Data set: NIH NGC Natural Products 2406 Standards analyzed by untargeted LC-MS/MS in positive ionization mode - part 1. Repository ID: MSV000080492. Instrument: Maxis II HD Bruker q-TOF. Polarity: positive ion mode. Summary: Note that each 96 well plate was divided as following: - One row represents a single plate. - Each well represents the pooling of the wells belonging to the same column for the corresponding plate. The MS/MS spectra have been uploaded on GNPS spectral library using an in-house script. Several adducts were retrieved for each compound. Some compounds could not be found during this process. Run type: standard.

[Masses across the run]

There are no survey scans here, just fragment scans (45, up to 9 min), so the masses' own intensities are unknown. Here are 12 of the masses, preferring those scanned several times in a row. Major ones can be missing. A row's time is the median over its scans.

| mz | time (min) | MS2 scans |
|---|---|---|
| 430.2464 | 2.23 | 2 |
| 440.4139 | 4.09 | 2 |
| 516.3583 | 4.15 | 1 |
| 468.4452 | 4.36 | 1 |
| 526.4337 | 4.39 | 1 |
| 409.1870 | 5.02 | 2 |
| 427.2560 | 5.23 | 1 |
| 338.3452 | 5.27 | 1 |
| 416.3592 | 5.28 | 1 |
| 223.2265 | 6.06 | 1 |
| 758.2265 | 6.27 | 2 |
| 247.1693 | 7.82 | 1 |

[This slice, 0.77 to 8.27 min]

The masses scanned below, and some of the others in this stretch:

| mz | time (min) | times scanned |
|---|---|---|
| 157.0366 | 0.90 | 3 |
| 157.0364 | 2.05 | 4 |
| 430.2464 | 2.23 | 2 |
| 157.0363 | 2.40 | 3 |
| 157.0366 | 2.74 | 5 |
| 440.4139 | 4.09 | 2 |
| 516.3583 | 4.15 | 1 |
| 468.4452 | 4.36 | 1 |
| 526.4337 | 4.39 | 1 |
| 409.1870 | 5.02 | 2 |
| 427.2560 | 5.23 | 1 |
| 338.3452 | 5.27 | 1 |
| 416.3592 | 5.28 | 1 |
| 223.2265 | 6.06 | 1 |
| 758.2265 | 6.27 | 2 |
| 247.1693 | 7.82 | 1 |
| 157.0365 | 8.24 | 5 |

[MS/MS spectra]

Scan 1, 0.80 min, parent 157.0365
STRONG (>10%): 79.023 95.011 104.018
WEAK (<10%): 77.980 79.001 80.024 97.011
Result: Ion formula probably C4H13O2S2+. A better scan would help confirm this.
Fragment ions: 79.023 = C2H7OS+ loss of C2H6OS

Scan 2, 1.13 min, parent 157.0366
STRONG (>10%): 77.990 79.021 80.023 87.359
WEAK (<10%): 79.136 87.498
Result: Ion formula probably C4H13O2S2+. A better scan would help confirm this.
Fragment ions: 79.021 = C2H7OS+ loss of C2H6OS

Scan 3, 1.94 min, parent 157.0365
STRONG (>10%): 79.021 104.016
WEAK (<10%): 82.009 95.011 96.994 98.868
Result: Ion formula probably C4H13O2S2+. A better scan would help confirm this.
Fragment ions: 79.021 = C2H7OS+ loss of C2H6OS

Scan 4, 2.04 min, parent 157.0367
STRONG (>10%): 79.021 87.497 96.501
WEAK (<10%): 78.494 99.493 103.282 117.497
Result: Ion formula probably C4H13O2S2+. A better scan would help confirm this.
Fragment ions: 79.021 = C2H7OS+ loss of C2H6OS

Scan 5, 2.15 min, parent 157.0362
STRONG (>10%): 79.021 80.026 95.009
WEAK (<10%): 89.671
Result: Composition C4H13O2S2+; not identified further.
Fragment ions: 79.021 = C2H7OS+ loss of C2H6OS

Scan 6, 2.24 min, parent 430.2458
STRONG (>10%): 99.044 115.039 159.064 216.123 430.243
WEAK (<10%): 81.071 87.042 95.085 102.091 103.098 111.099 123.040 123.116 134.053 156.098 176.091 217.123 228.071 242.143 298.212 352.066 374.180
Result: Likely COC(=O)CCC(=O)OCCN1C(C)(C)CC(OC(=O)CCC(=O)OC)CC1(C)C (C21H35NO8, [M+H]+).
Possible structures for C21H35NO8 [M+H]+ (probability): 76% COC(=O)CCC(=O)OCCN1C(C)(C)CC(OC(=O)CCC(=O)OC)CC1(C)C; 24% something else
Fragment ions: 430.243 = precursor; 217.123 = C14H17O2+; 216.123 = C10H18NO4+; 176.091 = C7H14NO4+; 159.064 = C7H11O4+; 123.116 = C9H15+; 115.039 = C5H7O3+; 102.091 = C5H12NO+; 99.044 = C5H7O2+; 87.042 = C4H7O2+; 81.071 = C6H9+

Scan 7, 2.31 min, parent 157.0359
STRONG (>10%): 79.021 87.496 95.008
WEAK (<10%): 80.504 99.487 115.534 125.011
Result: Ion formula probably C4H13O2S2+. A better scan would help confirm this.
Fragment ions: 79.021 = C2H7OS+ loss of C2H6OS

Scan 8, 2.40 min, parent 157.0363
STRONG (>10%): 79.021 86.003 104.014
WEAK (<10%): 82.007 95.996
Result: Ion formula probably C4H13O2S2+. A better scan would help confirm this.
Fragment ions: 79.021 = C2H7OS+ loss of C2H6OS

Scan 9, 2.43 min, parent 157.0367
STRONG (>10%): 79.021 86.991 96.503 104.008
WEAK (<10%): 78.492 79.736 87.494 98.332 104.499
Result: Ion formula probably C4H13O2S2+. A better scan would help confirm this.
Fragment ions: 79.021 = C2H7OS+ loss of C2H6OS

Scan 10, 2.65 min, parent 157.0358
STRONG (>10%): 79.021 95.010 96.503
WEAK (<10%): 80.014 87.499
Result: Ion formula probably C4H13O2S2+. A better scan would help confirm this.
Fragment ions: 79.021 = C2H7OS+ loss of C2H6OS

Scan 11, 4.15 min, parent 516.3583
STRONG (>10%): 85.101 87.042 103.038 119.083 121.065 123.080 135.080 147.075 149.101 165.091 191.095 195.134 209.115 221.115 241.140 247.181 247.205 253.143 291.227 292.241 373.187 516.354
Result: Ion formula probably C27H50NO8+. A better scan would help confirm this.
Fragment ions: 516.354 = precursor; 373.187 = C18H29O8+; 253.143 = C14H21O4+; 247.205 = C17H27O+; 221.115 = C13H17O3+; 209.115 = C12H17O3+; 165.091 = C10H13O2+; 135.080 = C9H11O+; 123.080 = C8H11O+; 121.065 = C8H9O+; 103.038 = C4H7O3+; 85.101 = C6H13+

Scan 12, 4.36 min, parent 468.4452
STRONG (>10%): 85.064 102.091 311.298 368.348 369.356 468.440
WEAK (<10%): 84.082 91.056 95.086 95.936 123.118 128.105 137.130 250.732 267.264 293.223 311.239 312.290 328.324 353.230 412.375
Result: Tentatively CCCCCCCCCCCCCCCCCC(=O)OCCN1C(C)(C)CC(O)CC1(C)C or a related isomer (C29H57NO3, [M+H]+).
Fragment ions: 468.440 = precursor; 412.375 = C25H50NO3+ loss of C4H8; 369.356 = C27H45+; 368.348 = C23H46NO2+; 328.324 = C20H42NO2+; 312.290 = C19H38NO2+; 311.298 = C20H39O2+; 128.105 = C7H14NO+; 123.118 = C9H15+; 102.091 = C5H12NO+; 95.086 = C7H11+; 91.056 = C7H7+; 85.064 = C5H9O+

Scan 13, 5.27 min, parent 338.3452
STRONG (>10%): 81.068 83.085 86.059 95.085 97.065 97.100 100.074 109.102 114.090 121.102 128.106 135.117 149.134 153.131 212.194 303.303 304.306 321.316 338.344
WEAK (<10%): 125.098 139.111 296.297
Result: Ion C22H44NO+, likely [M+H]+ of C22H43NO; structure open. A better scan would help confirm this.
Fragment ions: 338.344 = precursor; 321.316 = C22H41O+ loss of NH3; 303.303 = C22H39+ loss of H2O + NH3; 296.297 = C19H38NO+ loss of C3H6; 149.134 = C11H17+; 139.111 = C9H15O+; 135.117 = C10H15+; 128.106 = C7H14NO+; 125.098 = C8H13O+; 121.102 = C9H13+; 114.090 = C6H12NO+; 109.102 = C8H13+; 100.074 = C5H10NO+; 97.100 = C7H13+; 97.065 = C6H9O+; 95.085 = C7H11+; 86.059 = C4H8NO+; 83.085 = C6H11+; 81.068 = C6H9+

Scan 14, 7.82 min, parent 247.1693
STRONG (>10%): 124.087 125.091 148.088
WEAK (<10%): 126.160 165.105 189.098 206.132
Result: Ion formula probably C12H19N6+. A better scan would help confirm this.
Fragment ions: 148.088 = C8H10N3+ loss of C4H9N3; 124.087 = C6H10N3+

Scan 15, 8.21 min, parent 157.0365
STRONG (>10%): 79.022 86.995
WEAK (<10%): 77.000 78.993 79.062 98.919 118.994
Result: Composition C4H13O2S2+; not identified further. A better scan would help confirm this.
Fragment ions: 79.022 = C2H7OS+ loss of C2H6OS

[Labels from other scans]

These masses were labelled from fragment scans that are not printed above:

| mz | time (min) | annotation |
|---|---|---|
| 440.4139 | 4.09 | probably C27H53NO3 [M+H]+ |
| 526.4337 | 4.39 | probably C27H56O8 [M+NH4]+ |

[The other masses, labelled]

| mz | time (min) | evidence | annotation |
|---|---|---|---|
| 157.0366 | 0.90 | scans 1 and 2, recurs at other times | tentatively C4H13O2S2+ (perhaps background, or a peak's tail) |
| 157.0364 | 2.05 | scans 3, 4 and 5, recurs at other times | tentatively C4H13O2S2+ (perhaps background, or a peak's tail) |
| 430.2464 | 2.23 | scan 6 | likely COC(=O)CCC(=O)OCCN1C(C)(C)CC(OC(=O)CCC(=O)OC)CC1(C)C, C21H35NO8 [M+H]+, usually a lab contaminant |
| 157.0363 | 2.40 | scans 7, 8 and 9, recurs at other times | tentatively C4H13O2S2+ (perhaps background, or a peak's tail) |
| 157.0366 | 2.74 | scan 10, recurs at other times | tentatively C4H13O2S2+ (perhaps background, or a peak's tail) |
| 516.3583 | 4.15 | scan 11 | tentatively C27H50NO8+ |
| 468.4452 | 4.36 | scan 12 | tentatively CCCCCCCCCCCCCCCCCC(=O)OCCN1C(C)(C)CC(O)CC1(C)C or an isomer, C29H57NO3 [M+H]+, usually a lab contaminant |
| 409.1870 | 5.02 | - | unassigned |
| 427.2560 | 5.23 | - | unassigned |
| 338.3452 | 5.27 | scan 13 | probably C22H43NO [M+H]+ |
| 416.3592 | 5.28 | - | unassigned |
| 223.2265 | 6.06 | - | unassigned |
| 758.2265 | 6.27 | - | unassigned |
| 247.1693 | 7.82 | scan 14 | tentatively C12H19N6+ |
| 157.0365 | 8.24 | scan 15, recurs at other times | probably C4H13O2S2+ (perhaps background, or a peak's tail) |